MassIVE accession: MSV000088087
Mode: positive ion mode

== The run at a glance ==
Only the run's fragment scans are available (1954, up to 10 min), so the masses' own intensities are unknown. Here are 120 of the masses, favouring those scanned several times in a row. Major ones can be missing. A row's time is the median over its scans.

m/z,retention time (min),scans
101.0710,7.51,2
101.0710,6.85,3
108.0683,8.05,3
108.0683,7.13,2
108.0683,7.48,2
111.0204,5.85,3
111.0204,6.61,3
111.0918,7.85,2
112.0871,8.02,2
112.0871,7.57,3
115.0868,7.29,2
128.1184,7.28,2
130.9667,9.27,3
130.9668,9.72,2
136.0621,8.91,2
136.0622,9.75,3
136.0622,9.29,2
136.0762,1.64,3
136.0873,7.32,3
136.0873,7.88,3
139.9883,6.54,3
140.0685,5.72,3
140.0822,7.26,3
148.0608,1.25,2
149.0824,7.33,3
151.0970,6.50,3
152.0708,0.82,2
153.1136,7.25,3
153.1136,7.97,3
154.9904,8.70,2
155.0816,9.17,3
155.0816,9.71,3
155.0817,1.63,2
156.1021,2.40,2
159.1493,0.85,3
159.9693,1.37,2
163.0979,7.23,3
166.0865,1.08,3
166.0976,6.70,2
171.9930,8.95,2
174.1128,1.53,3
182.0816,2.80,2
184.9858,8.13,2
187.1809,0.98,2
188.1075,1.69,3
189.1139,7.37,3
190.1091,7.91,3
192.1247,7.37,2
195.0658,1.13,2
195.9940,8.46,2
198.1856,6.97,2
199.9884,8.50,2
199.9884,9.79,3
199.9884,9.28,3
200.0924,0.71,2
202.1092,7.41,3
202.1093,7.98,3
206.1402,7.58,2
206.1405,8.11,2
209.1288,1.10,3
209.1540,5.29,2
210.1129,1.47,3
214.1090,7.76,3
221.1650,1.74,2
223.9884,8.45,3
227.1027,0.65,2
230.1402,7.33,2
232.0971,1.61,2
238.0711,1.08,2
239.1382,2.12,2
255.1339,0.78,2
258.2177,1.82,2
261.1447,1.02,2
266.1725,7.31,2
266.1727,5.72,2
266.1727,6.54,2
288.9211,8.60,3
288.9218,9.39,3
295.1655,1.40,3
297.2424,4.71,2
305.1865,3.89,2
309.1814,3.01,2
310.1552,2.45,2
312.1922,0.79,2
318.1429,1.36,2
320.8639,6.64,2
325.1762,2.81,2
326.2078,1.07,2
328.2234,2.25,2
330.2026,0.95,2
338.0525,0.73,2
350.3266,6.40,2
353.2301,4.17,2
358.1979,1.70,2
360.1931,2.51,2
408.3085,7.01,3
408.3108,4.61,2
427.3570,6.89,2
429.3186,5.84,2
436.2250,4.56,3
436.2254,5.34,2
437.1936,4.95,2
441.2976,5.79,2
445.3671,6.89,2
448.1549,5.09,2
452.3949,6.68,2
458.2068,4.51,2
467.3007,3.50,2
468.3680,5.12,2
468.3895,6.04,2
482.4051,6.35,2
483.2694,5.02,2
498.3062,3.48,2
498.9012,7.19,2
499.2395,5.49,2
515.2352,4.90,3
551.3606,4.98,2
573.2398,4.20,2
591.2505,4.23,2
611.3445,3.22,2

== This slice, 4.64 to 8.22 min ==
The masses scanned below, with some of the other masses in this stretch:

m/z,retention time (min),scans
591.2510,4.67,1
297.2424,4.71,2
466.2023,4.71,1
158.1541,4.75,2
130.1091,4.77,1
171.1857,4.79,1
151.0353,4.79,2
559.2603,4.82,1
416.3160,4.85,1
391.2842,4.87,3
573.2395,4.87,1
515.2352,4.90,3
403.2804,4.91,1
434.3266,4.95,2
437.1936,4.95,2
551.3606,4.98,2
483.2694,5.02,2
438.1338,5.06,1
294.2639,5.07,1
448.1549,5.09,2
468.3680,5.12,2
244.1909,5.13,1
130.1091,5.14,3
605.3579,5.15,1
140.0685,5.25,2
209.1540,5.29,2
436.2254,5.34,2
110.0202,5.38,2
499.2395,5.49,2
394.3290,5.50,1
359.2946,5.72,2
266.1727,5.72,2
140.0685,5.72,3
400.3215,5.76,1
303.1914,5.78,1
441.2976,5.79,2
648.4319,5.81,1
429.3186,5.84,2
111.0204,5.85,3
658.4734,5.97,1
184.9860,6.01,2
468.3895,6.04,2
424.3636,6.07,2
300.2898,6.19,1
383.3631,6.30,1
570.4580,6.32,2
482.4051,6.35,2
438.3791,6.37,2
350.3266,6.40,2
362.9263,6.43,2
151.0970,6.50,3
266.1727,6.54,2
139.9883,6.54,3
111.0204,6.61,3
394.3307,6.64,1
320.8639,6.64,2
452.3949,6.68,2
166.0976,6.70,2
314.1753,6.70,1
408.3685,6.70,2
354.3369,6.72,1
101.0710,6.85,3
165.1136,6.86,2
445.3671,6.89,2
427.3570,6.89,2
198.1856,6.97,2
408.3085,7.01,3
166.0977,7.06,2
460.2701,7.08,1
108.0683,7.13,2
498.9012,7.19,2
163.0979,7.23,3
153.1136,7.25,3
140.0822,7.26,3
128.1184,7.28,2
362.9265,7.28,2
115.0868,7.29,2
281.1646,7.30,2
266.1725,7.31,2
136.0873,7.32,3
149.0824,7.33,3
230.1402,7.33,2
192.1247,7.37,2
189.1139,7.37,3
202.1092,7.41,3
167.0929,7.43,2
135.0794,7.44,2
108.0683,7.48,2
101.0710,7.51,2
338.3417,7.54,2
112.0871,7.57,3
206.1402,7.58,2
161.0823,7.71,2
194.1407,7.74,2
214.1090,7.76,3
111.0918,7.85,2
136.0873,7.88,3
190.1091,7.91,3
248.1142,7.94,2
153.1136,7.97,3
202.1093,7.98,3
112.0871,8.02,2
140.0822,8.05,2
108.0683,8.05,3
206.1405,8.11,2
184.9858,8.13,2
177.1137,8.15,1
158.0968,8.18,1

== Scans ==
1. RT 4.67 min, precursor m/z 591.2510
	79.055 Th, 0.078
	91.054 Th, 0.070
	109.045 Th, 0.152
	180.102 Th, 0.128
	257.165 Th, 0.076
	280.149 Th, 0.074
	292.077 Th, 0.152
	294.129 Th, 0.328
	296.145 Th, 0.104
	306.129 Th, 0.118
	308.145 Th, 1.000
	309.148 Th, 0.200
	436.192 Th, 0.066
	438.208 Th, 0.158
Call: Likely formula C33H35FN2O7 ([M+H]+, ion C33H36FN2O7+). Confidence 0.95.
Annotated peaks:
280.149: C19H19FN+
257.165: C16H21N2O+
180.102: C10H14NO2+
109.045: C7H6F+
91.054: C7H7+

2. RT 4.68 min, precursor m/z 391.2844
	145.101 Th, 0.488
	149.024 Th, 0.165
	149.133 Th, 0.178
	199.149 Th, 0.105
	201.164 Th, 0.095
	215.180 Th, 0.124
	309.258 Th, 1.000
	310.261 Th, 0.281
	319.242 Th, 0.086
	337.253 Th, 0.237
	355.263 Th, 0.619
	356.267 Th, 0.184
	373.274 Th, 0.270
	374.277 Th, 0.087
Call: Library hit: 12-Ketolithocholic acid; C24H38O4; [M+H]+; C(CC(=O)O)C(C)C1CCC2C3CCC4CC(O)CCC4(C)C3CC(=O)C12C. Class: Lipids and lipid-like molecules / Steroids and steroid derivatives.
Annotated peaks:
373.274: C24H37O3+
355.263: C24H35O2+
337.253: C24H33O+
319.242: C24H31+
309.258: C23H33+
215.180: C16H23+
201.164: C15H21+
199.149: C15H19+
149.133: C11H17+
145.101: C11H13+

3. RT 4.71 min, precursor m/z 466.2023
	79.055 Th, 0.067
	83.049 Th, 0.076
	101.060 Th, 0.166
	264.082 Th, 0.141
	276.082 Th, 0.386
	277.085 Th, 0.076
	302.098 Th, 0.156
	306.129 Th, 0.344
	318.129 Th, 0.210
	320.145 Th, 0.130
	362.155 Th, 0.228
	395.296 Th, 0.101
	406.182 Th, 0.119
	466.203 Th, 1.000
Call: Likely formula C27H28FNO5 ([M+H]+, ion C27H29FNO5+). Confidence 0.94.
Annotated peaks:
466.203: C27H29FNO5+ (precursor)
406.182: C25H25FNO3+
320.145: C21H19FNO+
306.129: C20H17FNO+
302.098: C20H13FNO+
276.082: C18H11FNO+
264.082: C17H11FNO+
101.060: C5H9O2+
83.049: C5H7O+
Candidates, with the chance of each:
CC(C)c1c(C(=O)O)c(-c2ccccc2)c(-c2ccc(F)cc2)n1CCC1CC(O)CC(=O)O1 as [M+H]+, p=0.08
CC(C)n1c(CCC2CC(O)CC(=O)O2)c(-c2ccc(F)cc2)c(-c2ccccc2)c1C(=O)O as [M+H]+, p=0.07
CC(C)c1c2c(c(-c3ccc(F)cc3)n1CCC(O)CC(O)CC(=O)O)-c1ccccc1C2=O as [M+H]+ (in silico), p=0.07
CC(C)c1c(C(=O)O)c(-c2ccccc2)c(-c2ccc(F)cc2)n1CCC(O)CC(O)CC(=O)O as [M+H-H2O]+, p=0.04
other, p=0.74

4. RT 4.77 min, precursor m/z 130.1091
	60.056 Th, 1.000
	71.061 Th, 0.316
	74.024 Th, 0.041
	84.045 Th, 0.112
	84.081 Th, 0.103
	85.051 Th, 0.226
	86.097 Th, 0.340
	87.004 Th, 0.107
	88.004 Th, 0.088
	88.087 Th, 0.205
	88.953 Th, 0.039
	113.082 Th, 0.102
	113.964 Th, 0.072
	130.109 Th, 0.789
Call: Likely formula C4H11N5 ([M+H]+, ion C4H12N5+). Confidence 1.00. Likely class: Organonitrogen compounds.
Annotated peaks:
130.109: C4H12N5+ (precursor)
113.082: C4H9N4+
88.087: C3H10N3+
71.061: C3H7N2+

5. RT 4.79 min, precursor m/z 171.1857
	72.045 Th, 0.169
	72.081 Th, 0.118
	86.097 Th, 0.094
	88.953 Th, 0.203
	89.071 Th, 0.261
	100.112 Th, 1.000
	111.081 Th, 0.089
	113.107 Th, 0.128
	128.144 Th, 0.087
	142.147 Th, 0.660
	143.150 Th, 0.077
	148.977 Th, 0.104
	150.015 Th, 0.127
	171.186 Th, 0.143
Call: Likely formula C10H22N2 ([M+H]+, ion C10H23N2+). Confidence 0.83.
Annotated peaks:
171.186: C10H23N2+ (precursor)
128.144: C8H18N+
113.107: C6H13N2+
100.112: C6H14N+
86.097: C5H12N+
72.081: C4H10N+

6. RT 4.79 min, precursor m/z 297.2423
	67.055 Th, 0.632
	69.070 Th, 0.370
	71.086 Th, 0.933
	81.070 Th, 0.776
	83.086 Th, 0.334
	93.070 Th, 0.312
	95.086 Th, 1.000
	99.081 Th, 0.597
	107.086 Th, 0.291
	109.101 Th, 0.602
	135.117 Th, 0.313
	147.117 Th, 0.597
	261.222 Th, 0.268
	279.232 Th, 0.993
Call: The ion is C18H33O3+. May be an in-source fragment. Confidence 1.00.
Annotated peaks:
279.232: C18H31O2+
261.222: C18H29O+
147.117: C11H15+
135.117: C10H15+
109.101: C8H13+
107.086: C8H11+
99.081: C6H11O+
95.086: C7H11+
93.070: C7H9+
83.086: C6H11+
81.070: C6H9+
71.086: C5H11+
69.070: C5H9+
67.055: C5H7+

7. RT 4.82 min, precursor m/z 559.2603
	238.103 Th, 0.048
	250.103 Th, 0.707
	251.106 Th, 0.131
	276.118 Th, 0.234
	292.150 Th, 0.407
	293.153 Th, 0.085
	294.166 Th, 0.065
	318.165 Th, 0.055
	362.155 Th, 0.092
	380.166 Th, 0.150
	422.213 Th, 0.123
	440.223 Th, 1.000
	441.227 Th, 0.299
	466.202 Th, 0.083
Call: Likely formula C33H35FN2O5 ([M+H]+, ion C33H36FN2O5+). Confidence 1.00. Likely class: Pyrroles.
Annotated peaks:
318.165: C22H21FN+
294.166: C20H21FN+
292.150: C20H19FN+
276.118: C19H15FN+
250.103: C17H13FN+
238.103: C16H13FN+

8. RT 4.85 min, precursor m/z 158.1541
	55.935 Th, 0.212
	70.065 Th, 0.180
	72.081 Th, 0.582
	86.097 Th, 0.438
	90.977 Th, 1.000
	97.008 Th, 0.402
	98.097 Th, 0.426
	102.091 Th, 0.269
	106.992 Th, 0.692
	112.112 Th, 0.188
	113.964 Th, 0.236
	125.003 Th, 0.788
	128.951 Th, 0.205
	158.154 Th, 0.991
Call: Best ion formula, uncertain: C9H20NO+. Some main peaks are unassigned, so the spectrum may be mixed.

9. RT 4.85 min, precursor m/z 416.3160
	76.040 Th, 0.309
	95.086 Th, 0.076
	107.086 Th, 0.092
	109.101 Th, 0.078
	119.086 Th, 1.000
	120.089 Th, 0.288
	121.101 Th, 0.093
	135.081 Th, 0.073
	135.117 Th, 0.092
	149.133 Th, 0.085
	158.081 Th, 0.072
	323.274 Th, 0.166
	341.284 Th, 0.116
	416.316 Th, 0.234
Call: The ion is C26H42NO3+. Confidence 1.00. Likely class: Steroids and steroid derivatives.
Annotated peaks:
416.316: C26H42NO3+ (precursor)
341.284: C24H37O+
323.274: C24H35+
158.081: C7H12NO3+
149.133: C11H17+
135.117: C10H15+
135.081: C9H11O+
121.101: C9H13+
119.086: C9H11+
109.101: C8H13+
107.086: C8H11+
95.086: C7H11+
76.040: C2H6NO2+

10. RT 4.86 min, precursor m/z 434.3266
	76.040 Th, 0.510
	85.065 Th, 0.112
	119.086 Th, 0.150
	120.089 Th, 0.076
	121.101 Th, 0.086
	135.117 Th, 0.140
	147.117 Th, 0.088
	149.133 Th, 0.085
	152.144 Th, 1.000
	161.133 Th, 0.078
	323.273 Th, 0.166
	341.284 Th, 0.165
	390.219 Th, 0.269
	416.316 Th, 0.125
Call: [M+H]+ of C26H43NO4: Glycolithocholic acid, CC(CCC(=O)NCC(=O)O)C1CCC2C3CCC4CC(O)CCC4(C)C3CCC12C, or an isomer much like it. Confidence 0.95. Likely class: Steroids and steroid derivatives.
Annotated peaks:
416.316: C26H42NO3+
341.284: C24H37O+
323.273: C24H35+
161.133: C12H17+
152.144: C10H18N+
149.133: C11H17+
147.117: C11H15+
135.117: C10H15+
121.101: C9H13+
119.086: C9H11+
85.065: C5H9O+
76.040: C2H6NO2+
Candidates for C26H43NO4 [M+H]+, with the chance of each:
Glycolithocholic acid, CC(CCC(=O)NCC(=O)O)C1CCC2C3CCC4CC(O)CCC4(C)C3CCC12C, p=0.29
CC(CC(O)C(=O)NCC(=O)O)C1CCC2C3CCC4CCCCC4(C)C3CCC12C, p=0.04
other, p=0.67

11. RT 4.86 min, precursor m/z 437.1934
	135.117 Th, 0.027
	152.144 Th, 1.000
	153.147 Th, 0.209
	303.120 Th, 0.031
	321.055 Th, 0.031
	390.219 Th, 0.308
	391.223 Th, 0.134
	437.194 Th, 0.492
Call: Best ion formula, uncertain: C24H30NaO6+. A better scan would help confirm this. Some main peaks are unassigned, so the spectrum may be mixed.

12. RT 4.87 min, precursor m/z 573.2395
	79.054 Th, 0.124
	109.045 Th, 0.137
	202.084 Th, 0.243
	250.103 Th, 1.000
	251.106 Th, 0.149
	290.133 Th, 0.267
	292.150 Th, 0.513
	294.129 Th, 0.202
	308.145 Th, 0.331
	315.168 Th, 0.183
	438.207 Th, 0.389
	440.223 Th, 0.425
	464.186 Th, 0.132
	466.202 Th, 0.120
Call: Likely formula C33H33FN2O6 ([M+H]+, ion C33H34FN2O6+). Confidence 0.95. Likely class: Pyrroles.
Annotated peaks:
315.168: C15H25NO6+•
292.150: C20H19FN+
290.133: C20H17FN+
250.103: C17H13FN+
109.045: C7H6F+
79.054: C6H7+

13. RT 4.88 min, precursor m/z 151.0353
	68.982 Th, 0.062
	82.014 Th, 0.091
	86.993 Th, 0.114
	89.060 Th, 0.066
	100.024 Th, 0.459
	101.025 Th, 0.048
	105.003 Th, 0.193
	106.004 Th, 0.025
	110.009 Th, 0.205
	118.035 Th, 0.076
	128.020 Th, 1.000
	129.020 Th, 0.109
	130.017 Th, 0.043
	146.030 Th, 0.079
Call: Probably not a sample metabolite as such: magnesium adduct ion, MgC5H7N2O2+. Confidence 0.79.

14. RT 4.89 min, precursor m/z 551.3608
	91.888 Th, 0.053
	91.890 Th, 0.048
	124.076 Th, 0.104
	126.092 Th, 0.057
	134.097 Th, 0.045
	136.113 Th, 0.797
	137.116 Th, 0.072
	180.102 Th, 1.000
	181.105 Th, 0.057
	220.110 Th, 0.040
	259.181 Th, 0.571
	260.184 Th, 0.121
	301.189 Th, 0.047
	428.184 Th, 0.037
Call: By mass alone: 136.113 C9H14N+, 126.092 C7H12NO+, 124.076 C7H10NO+.

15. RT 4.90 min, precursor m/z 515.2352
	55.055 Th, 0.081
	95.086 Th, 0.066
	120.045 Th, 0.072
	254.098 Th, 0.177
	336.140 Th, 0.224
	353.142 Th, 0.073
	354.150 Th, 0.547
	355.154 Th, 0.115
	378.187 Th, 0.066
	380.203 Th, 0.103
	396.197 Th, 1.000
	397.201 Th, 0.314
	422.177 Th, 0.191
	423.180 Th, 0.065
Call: Likely formula C31H31FN2O4 ([M+H]+, ion C31H32FN2O4+). A better scan would help confirm this. Confidence 0.75.
Annotated peaks:
378.187: C24H25FNO2+
254.098: C16H13FNO+
95.086: C7H11+
55.055: C4H7+
Candidates for C31H31FN2O4 [M+H]+, with the chance of each:
CC(C)c1c(C(=O)Nc2ccc(O)cc2)c(-c2ccccc2)c(-c2ccc(F)cc2)n1CCCCC(=O)O (in silico), p=0.12
other, p=0.88

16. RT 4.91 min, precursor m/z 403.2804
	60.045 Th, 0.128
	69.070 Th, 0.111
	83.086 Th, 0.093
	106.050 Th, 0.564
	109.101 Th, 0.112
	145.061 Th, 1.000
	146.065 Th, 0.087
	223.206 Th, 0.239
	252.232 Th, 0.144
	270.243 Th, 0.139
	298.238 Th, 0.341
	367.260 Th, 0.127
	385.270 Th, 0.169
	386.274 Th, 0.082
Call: Likely formula C20H38N2O6 ([M+H]+, ion C20H39N2O6+). Confidence 0.98. Likely class: Carboxylic acids and derivatives.
Annotated peaks:
385.270: C20H37N2O5+
367.260: C20H35N2O4+
298.238: C17H32NO3+
270.243: C16H32NO2+
252.232: C16H30NO+
223.206: C15H27O+
145.061: C5H9N2O3+
109.101: C8H13+
106.050: C3H8NO3+
83.086: C6H11+
69.070: C5H9+
60.045: C2H6NO+
Candidates for C20H38N2O6 [M+H]+, with the chance of each:
CC(C)CCCCCCCCCC(O)CC(=O)NCC(=O)NC(CO)C(=O)O (in silico), p=0.12
CCCCCCCCCCCCC(O)CC(=O)NCC(=O)NC(CO)C(=O)O (in silico), p=0.06
other, p=0.82

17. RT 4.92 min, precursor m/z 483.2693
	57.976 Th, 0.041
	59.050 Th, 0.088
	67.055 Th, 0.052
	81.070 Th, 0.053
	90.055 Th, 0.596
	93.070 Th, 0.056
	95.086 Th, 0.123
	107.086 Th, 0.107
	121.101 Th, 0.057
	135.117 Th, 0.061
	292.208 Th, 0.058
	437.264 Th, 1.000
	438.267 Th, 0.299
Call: Ranked ion formulas (unconfirmed): C28H39N2O3S+ 0.12. Neutral losses: CH2O2 to 437.264. By mass alone: 135.117 C10H15+, 121.101 C9H13+, 107.086 C8H11+, 95.086 C7H11+, 93.070 C7H9+, 90.055 C3H8NO2+, 81.070 C6H9+, 67.055 C5H7+, 59.050 C3H7O+.

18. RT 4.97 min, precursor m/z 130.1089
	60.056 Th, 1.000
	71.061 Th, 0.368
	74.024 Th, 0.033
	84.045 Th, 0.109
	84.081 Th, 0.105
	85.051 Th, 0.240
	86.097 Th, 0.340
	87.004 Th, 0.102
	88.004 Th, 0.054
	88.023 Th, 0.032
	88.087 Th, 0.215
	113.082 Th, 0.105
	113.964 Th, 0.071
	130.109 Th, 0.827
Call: Likely formula C4H11N5 ([M+H]+, ion C4H12N5+). Confidence 1.00. Likely class: Organonitrogen compounds.
Annotated peaks:
130.109: C4H12N5+ (precursor)
113.082: C4H9N4+
88.087: C3H10N3+
71.061: C3H7N2+

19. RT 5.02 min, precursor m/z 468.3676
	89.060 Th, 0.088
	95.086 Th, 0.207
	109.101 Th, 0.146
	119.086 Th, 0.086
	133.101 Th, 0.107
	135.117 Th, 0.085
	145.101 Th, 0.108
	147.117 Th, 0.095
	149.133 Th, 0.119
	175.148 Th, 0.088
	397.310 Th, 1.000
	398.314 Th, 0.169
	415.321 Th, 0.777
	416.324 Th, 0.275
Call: The ion is C27H50NO5+. Confidence 1.00. Likely class: Steroids and steroid derivatives.
Annotated peaks:
415.321: C27H43O3+
397.310: C27H41O2+
175.148: C13H19+
149.133: C11H17+
147.117: C11H15+
145.101: C11H13+
135.117: C10H15+
133.101: C10H13+
119.086: C9H11+
109.101: C8H13+
95.086: C7H11+

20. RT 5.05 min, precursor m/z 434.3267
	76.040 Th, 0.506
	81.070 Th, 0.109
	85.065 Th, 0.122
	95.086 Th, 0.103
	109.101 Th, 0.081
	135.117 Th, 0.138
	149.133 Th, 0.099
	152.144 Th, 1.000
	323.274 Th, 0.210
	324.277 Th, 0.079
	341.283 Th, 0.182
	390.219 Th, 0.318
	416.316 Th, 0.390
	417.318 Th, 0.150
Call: [M+H]+ of C26H43NO4: Glycolithocholic acid, CC(CCC(=O)NCC(=O)O)C1CCC2C3CCC4CC(O)CCC4(C)C3CCC12C, or an isomer much like it. Confidence 0.96. Likely class: Steroids and steroid derivatives.
Annotated peaks:
416.316: C26H42NO3+
341.283: C24H37O+
323.274: C24H35+
152.144: C10H18N+
149.133: C11H17+
135.117: C10H15+
109.101: C8H13+
95.086: C7H11+
85.065: C5H9O+
81.070: C6H9+
76.040: C2H6NO2+
Candidates for C26H43NO4 [M+H]+, with the chance of each:
Glycolithocholic acid, CC(CCC(=O)NCC(=O)O)C1CCC2C3CCC4CC(O)CCC4(C)C3CCC12C, p=0.30
CC(CC(O)C(=O)NCC(=O)O)C1CCC2C3CCC4CCCCC4(C)C3CCC12C, p=0.04
other, p=0.66

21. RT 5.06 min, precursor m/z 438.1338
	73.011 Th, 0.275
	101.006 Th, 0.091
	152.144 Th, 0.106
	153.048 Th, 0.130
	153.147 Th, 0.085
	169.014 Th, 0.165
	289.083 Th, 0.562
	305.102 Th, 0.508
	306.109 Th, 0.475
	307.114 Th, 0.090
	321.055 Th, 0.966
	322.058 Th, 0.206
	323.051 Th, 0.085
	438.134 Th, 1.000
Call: Ranked ion formulas (unconfirmed): C19H24N3O7S+ 0.63. If right, neutral C19H23N3O7S, [M+H]+. Assuming C19H24N3O7S+: peaks explained: 321.055 C14H13N2O5S+, 306.109 C14H16N3O5+, 305.102 C16H17O6+, 289.083 C14H13N2O5+, 169.014 C7H5O5+, 153.048 C7H9N2S+, 152.144 C10H18N+, 101.006 C4H5OS+, 73.011 C3H5S+.

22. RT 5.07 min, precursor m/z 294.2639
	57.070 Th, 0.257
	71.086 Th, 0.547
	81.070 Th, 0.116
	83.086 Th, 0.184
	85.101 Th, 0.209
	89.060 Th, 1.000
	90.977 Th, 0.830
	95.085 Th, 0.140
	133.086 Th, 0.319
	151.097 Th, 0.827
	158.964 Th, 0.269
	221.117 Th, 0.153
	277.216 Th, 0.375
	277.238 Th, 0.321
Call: Likely formula C15H32O4 ([M+NH4]+, ion C15H36NO4+). Confidence 0.95. Likely class: Organooxygen compounds.
Annotated peaks:
277.238: C15H33O4+
151.097: C6H15O4+
95.085: C7H11+
85.101: C6H13+
83.086: C6H11+
81.070: C6H9+
71.086: C5H11+
57.070: C4H9+
Candidates for C15H32O4 [M+NH4]+, with the chance of each:
2-[2-(2-nonoxyethoxy)ethoxy]ethanol, CCCCCCCCCOCCOCCOCCO, p=0.49
2-[2-[2-(7-methyloctoxy)ethoxy]ethoxy]ethanol, CC(C)CCCCCCOCCOCCOCCO, p=0.04
2-[2-[2-(6-methyloctoxy)ethoxy]ethoxy]ethanol, CCC(C)CCCCCOCCOCCOCCO, p=0.04
other, p=0.43

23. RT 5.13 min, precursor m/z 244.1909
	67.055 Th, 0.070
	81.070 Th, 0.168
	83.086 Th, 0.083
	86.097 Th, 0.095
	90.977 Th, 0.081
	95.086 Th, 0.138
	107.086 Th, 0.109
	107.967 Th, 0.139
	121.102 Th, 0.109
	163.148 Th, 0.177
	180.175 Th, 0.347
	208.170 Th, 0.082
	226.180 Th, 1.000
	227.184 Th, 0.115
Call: Likely formula C13H25NO3 ([M+H]+, ion C13H26NO3+). Confidence 0.94. Likely class: Fatty Acyls.
Annotated peaks:
226.180: C13H24NO2+
208.170: C13H22NO+
180.175: C12H22N+
163.148: C12H19+
121.102: C9H13+
107.086: C8H11+
95.086: C7H11+
86.097: C5H12N+
83.086: C6H11+
81.070: C6H9+
67.055: C5H7+
Candidates for C13H25NO3 [M+H]+, with the chance of each:
13-amino-13-oxotridecanoic acid, NC(=O)CCCCCCCCCCCC(=O)O (in silico), p=0.21
other, p=0.79

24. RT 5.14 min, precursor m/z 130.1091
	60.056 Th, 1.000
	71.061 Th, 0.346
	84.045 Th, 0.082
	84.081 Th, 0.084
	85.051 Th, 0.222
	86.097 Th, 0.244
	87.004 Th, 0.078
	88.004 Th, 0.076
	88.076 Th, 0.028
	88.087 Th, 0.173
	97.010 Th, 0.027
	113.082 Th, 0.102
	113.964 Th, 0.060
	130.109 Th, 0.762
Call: Likely formula C4H11N5 ([M+H]+, ion C4H12N5+). Confidence 1.00. Likely class: Organonitrogen compounds.
Annotated peaks:
130.109: C4H12N5+ (precursor)
113.082: C4H9N4+
88.087: C3H10N3+
71.061: C3H7N2+

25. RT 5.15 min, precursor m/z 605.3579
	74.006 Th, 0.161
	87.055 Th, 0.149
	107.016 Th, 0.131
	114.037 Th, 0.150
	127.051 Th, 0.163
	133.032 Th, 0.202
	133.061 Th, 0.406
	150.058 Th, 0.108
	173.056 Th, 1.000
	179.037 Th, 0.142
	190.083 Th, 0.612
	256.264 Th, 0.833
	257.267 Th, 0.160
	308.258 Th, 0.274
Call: By mass alone: 173.056 C6H9N2O4+, 127.051 C5H7N2O2+, 87.055 C3H7N2O+.

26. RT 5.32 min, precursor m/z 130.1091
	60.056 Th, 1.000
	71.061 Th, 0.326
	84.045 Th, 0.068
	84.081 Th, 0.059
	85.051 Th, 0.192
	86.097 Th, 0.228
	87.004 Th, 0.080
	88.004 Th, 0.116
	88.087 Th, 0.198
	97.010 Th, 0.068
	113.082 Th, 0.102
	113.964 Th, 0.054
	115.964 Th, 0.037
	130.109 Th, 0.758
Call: Likely formula C4H11N5 ([M+H]+, ion C4H12N5+). Confidence 1.00. Likely class: Organonitrogen compounds.
Annotated peaks:
130.109: C4H12N5+ (precursor)
113.082: C4H9N4+
88.087: C3H10N3+
71.061: C3H7N2+

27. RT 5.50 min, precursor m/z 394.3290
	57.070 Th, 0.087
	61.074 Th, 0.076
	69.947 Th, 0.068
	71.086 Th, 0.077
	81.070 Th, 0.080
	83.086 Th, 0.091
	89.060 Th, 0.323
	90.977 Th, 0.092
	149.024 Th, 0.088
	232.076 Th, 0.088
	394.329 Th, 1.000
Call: The ion is C22H45NNaO3+. This ion alone may not settle the call. Confidence 0.92.
Annotated peaks:
394.329: C22H45NNaO3+ (precursor)
83.086: C6H11+
81.070: C6H9+
71.086: C5H11+
57.070: C4H9+

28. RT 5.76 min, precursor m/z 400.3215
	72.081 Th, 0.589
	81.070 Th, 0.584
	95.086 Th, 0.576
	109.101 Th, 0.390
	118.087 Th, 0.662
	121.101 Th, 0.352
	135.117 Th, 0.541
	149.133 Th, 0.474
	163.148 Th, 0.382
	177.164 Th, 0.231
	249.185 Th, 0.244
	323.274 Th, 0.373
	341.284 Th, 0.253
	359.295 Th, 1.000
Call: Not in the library, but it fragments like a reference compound (CC(CCC(=O)O)C1CCC2C3CCC4CC(NCC(=O)O)CCC4(C)C3CCC12C) offset by -34.0055 = -H2O2. That gives C26H41NO2 ([M+H]+). Treat the relationship as a lead only.
Annotated peaks:
359.295: C24H39O2+
341.284: C24H37O+
323.274: C24H35+
249.185: C16H25O2+
177.164: C13H21+
163.148: C12H19+
149.133: C11H17+
135.117: C10H15+
121.101: C9H13+
109.101: C8H13+
95.086: C7H11+
81.070: C6H9+

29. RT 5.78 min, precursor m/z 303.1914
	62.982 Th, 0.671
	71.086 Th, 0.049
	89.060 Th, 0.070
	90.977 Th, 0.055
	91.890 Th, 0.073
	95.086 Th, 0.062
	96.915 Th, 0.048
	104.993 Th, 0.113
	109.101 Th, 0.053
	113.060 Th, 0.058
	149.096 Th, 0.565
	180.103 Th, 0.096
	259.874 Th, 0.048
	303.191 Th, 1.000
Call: By mass alone: 149.096 C10H13O+, 113.060 C6H9O2+, 109.101 C8H13+, 95.086 C7H11+, 89.060 C4H9O2+, 71.086 C5H11+.

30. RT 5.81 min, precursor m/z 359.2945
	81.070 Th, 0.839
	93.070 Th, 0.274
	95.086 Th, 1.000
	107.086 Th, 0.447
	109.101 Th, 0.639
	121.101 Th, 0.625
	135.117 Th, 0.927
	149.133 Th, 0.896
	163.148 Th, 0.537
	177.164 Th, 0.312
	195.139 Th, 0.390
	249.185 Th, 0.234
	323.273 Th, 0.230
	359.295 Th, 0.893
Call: The ion is C24H39O2+. Confidence 1.00. Likely class: Steroids and steroid derivatives.
Annotated peaks:
359.295: C24H39O2+ (precursor)
323.273: C24H35+
249.185: C16H25O2+
195.139: C12H19O2+
177.164: C13H21+
163.148: C12H19+
149.133: C11H17+
135.117: C10H15+
121.101: C9H13+
109.101: C8H13+
107.086: C8H11+
95.086: C7H11+
93.070: C7H9+
81.070: C6H9+

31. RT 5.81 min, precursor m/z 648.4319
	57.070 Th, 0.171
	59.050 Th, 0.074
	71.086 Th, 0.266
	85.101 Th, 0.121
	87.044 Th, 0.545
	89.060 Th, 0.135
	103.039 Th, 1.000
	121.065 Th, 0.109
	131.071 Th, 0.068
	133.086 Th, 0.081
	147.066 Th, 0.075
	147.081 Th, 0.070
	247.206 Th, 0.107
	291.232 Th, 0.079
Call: Likely formula C33H58O11 ([M+NH4]+, ion C33H62NO11+). Confidence 0.96.
Annotated peaks:
291.232: C19H31O2+
247.206: C17H27O+
147.081: C10H11O+
147.066: C6H11O4+
133.086: C6H13O3+
131.071: C6H11O3+
121.065: C8H9O+
103.039: C4H7O3+
89.060: C4H9O2+
87.044: C4H7O2+
85.101: C6H13+
71.086: C5H11+
59.050: C3H7O+
57.070: C4H9+
Candidates for C33H58O11 [M+NH4]+, with the chance of each:
CCCCCCCCCc1ccc(OCCOCCOCCOCCOCCOCCOCCOCCOCC(=O)O)cc1 (in silico), p=0.11
CCC(C)CCC(CC)c1ccc(OCCOCCOCCOCCOCCOCCOCCOCCOCC(=O)O)cc1, p=0.05
other, p=0.84

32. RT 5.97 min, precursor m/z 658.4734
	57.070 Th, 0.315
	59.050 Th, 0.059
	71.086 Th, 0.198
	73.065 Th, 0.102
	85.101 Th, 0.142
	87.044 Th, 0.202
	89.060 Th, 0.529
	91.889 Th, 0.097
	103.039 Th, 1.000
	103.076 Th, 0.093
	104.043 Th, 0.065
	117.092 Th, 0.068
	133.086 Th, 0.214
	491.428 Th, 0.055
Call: Tentatively CCCCCCCCCCCCOCCOCCOCCOCCOCCOCCOCCOCCOCCOCC(=O)O or a related isomer (C32H64O12, [M+NH4]+). Confidence 0.69. Likely class: Carboxylic acids and derivatives.
Annotated peaks:
133.086: C6H13O3+
117.092: C6H13O2+
103.076: C5H11O2+
103.039: C4H7O3+
89.060: C4H9O2+
87.044: C4H7O2+
85.101: C6H13+
73.065: C4H9O+
71.086: C5H11+
59.050: C3H7O+
57.070: C4H9+

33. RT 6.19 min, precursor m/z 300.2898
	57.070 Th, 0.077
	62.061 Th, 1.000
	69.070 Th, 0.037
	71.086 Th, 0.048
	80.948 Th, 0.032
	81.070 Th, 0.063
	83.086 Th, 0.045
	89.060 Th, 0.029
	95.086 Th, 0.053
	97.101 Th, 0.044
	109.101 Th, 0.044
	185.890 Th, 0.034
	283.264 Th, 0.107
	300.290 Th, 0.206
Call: Level 2: Palmitoylethanolamide | C18H37NO2 | [M+H]+ | CCCCCCCCCCCCCCCC(=O)NCCO Lipid shorthand: NAE 16:0. Chain, branch and double-bond positions are not determined. (Carboximidic acids and derivatives).
Annotated peaks:
300.290: C18H38NO2+ (precursor)
283.264: C18H35O2+
109.101: C8H13+
97.101: C7H13+
95.086: C7H11+
83.086: C6H11+
81.070: C6H9+
71.086: C5H11+
69.070: C5H9+
62.061: C2H8NO+
57.070: C4H9+

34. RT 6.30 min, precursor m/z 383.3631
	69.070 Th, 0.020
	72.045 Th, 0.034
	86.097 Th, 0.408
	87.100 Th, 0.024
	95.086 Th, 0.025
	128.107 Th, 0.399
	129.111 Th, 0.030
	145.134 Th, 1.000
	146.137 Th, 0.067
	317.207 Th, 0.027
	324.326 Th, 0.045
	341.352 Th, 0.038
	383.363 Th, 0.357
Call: Likely formula C23H46N2O2 ([M+H]+, ion C23H47N2O2+). Confidence 0.99.
Annotated peaks:
383.363: C23H47N2O2+ (precursor)
324.326: C21H42NO+
145.134: C7H17N2O+
128.107: C7H14NO+
86.097: C5H12N+
Candidates for C23H46N2O2 [M+H]+, with the chance of each:
CCCCCCCCCCCCCCCC(=O)NCCCCCNC(C)=O (in silico), p=0.19
other, p=0.81

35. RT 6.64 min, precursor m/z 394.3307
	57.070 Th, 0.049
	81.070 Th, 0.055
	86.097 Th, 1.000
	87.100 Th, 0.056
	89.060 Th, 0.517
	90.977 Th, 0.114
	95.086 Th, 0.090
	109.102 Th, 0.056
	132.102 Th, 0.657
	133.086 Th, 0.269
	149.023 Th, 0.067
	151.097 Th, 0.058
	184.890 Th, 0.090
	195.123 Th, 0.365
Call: Likely formula C24H43NO3 ([M+H]+, ion C24H44NO3+). Confidence 0.95. Likely class: Carboxylic acids and derivatives.
Annotated peaks:
132.102: C6H14NO2+
109.102: C8H13+
95.086: C7H11+
86.097: C5H12N+
81.070: C6H9+
57.070: C4H9+

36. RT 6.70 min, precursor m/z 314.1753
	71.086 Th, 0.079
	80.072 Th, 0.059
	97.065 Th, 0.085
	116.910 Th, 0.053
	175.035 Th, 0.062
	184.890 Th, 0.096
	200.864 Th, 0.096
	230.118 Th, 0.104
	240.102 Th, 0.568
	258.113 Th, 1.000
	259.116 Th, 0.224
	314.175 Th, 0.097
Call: Best ion formula, uncertain: C19H24NO3+. Confidence 0.68.
Annotated peaks:
314.175: C19H24NO3+ (precursor)
258.113: C15H16NO3+
240.102: C15H14NO2+
230.118: C14H16NO2+
97.065: C6H9O+
71.086: C5H11+

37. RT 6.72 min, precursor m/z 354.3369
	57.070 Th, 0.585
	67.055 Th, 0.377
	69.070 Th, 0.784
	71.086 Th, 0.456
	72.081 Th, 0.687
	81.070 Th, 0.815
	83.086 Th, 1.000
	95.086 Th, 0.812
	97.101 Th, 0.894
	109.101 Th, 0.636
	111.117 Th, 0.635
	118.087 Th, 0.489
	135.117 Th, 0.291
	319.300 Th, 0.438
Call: The ion is C22H44NO2+. Confidence 1.00.
Annotated peaks:
319.300: C22H39O+
135.117: C10H15+
118.087: C5H12NO2+
111.117: C8H15+
109.101: C8H13+
97.101: C7H13+
95.086: C7H11+
83.086: C6H11+
81.070: C6H9+
72.081: C4H10N+
71.086: C5H11+
69.070: C5H9+
67.055: C5H7+
57.070: C4H9+

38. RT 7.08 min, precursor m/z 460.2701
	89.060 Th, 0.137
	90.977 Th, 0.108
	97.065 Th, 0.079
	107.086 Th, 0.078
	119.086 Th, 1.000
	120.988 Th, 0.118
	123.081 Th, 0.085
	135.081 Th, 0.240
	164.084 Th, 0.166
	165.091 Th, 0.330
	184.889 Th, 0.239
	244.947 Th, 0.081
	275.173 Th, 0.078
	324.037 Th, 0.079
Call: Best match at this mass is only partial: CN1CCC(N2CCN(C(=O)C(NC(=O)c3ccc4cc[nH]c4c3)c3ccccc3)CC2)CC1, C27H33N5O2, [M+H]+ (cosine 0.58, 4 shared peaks). Ranked ion formulas (unconfirmed): C26H38NO6+ 0.50. By mass alone: 135.081 C9H11O+, 123.081 C8H11O+, 119.086 C9H11+, 107.086 C8H11+, 97.065 C6H9O+, 89.060 C4H9O2+.

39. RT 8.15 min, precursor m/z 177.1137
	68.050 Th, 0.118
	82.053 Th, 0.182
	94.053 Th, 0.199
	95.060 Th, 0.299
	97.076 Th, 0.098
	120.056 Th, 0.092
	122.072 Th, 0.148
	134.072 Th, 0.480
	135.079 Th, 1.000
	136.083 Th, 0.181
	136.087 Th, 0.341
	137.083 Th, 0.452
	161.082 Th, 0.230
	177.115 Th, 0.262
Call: The ion is C9H13N4+. This ion alone may not settle the call. Confidence 0.92.
Annotated peaks:
177.115: C9H13N4+ (precursor)
161.082: C8H9N4+
137.083: C6H9N4+
136.087: C7H10N3+
135.079: C7H9N3+•
134.072: C7H8N3+
122.072: C6H8N3+
120.056: C6H6N3+
97.076: C5H9N2+
95.060: C5H7N2+
94.053: C5H6N2+•
68.050: C4H6N+

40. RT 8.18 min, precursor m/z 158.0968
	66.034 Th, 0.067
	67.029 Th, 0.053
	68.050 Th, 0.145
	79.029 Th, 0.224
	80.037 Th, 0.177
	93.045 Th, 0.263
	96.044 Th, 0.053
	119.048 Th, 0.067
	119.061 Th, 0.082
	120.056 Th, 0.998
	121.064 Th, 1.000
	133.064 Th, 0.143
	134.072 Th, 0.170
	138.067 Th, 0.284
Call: By mass alone: 66.034 C4H4N+.

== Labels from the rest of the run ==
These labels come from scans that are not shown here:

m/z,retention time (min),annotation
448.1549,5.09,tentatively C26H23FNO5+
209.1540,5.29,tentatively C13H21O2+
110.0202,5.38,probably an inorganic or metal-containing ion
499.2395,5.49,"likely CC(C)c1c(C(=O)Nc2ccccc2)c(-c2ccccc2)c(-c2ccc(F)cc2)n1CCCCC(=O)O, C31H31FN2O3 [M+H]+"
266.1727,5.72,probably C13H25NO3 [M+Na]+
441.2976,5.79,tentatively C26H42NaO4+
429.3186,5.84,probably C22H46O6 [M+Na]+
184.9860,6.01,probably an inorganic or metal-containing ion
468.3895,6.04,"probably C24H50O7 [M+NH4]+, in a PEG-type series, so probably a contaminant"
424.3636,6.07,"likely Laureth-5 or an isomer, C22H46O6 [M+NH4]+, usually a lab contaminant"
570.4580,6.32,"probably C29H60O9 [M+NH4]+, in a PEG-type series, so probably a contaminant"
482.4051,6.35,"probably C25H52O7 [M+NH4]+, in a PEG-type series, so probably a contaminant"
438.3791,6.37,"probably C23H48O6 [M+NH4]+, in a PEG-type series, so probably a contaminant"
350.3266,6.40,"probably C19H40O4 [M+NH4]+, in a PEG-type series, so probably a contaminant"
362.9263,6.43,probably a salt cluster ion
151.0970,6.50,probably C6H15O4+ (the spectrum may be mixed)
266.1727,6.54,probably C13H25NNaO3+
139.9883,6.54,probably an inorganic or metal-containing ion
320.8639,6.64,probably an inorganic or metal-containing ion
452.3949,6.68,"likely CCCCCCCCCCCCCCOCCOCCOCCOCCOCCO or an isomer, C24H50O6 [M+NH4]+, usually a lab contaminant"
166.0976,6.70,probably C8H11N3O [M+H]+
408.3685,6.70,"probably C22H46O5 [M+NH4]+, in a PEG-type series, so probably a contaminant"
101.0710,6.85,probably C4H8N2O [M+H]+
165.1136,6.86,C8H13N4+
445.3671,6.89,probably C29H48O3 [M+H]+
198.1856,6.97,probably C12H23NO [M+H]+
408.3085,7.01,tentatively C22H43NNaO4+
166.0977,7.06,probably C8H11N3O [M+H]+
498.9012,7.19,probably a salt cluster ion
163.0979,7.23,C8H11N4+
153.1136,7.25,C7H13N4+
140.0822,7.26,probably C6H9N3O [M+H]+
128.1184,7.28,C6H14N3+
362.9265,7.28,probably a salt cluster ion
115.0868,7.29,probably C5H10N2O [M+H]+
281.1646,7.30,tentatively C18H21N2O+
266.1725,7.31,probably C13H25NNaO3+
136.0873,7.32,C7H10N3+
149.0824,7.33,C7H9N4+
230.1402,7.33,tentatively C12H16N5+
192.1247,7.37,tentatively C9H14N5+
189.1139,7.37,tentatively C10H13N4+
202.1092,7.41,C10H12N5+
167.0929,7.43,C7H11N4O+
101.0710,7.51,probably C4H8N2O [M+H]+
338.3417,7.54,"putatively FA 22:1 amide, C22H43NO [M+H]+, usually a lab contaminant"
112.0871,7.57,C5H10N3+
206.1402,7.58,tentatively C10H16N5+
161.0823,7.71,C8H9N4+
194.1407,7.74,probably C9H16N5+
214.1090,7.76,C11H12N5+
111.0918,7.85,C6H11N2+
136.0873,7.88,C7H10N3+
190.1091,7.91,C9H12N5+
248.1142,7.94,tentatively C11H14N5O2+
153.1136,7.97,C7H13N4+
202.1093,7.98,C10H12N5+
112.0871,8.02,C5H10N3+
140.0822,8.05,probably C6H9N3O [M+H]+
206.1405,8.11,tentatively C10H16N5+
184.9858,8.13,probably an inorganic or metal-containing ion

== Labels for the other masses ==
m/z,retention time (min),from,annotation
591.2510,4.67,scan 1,probably C33H35FN2O7 [M+H]+
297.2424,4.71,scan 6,C18H33O3+
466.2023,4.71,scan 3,probably C27H28FNO5 [M+H]+
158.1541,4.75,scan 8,tentatively C9H20NO+ (the spectrum may be mixed)
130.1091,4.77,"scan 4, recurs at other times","probably C4H11N5 [M+H]+ (perhaps background, or a peak's tail)"
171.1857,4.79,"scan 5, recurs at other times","probably C10H22N2 [M+H]+ (perhaps background, or a peak's tail)"
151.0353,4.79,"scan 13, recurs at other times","probably a magnesium adduct ion (perhaps background, or a peak's tail)"
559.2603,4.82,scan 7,probably C33H35FN2O5 [M+H]+
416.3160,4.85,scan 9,C26H42NO3+
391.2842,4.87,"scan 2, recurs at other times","putatively 12-Ketolithocholic acid, C24H38O4 [M+H]+ (perhaps background, or a peak's tail)"
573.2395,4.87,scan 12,probably C33H33FN2O6 [M+H]+
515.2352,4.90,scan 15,probably C31H31FN2O4 [M+H]+
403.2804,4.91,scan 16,probably C20H38N2O6 [M+H]+
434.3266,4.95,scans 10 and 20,"Glycolithocholic acid or an isomer, C26H43NO4 [M+H]+"
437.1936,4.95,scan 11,tentatively C24H30NaO6+ (the spectrum may be mixed)
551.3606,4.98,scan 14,unlabelled
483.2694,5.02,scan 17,unlabelled
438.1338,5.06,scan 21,unlabelled
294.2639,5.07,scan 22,probably C15H32O4 [M+NH4]+
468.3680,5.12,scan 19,C27H50NO5+
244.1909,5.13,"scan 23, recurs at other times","probably C13H25NO3 [M+H]+ (perhaps background, or a peak's tail)"
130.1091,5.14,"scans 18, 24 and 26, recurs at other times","probably C4H11N5 [M+H]+ (perhaps background, or a peak's tail)"
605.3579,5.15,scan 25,unlabelled
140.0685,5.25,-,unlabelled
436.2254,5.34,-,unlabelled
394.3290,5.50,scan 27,probably C22H45NNaO3+
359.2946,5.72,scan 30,C24H39O2+
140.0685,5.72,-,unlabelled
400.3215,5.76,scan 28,probably C26H41NO2 [M+H]+
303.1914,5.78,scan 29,unlabelled
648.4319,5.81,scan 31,probably C33H58O11 [M+NH4]+
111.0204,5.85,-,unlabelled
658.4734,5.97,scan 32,"tentatively CCCCCCCCCCCCOCCOCCOCCOCCOCCOCCOCCOCCOCCOCC(=O)O or an isomer, C32H64O12 [M+NH4]+, usually a lab contaminant"
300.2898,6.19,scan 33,"putatively Palmitoylethanolamide or an isomer, C18H37NO2 [M+H]+"
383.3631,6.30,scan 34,probably C23H46N2O2 [M+H]+
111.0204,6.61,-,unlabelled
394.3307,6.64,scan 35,probably C24H43NO3 [M+H]+
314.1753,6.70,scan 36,tentatively C19H24NO3+
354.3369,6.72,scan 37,C22H44NO2+
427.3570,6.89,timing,probably [M+H-H2O]+ of the molecule that gives 445.3671 (C29H48O3)
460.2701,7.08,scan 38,unlabelled
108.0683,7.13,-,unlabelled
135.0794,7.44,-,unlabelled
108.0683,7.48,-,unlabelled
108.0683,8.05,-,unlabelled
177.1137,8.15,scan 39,probably C9H13N4+
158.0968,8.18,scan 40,unlabelled

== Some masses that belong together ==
- At 6.89 min, 2 masses probably come from one molecule, C29H48O3: 445.3671 [M+H]+ and 427.3570 [M+H-H2O]+.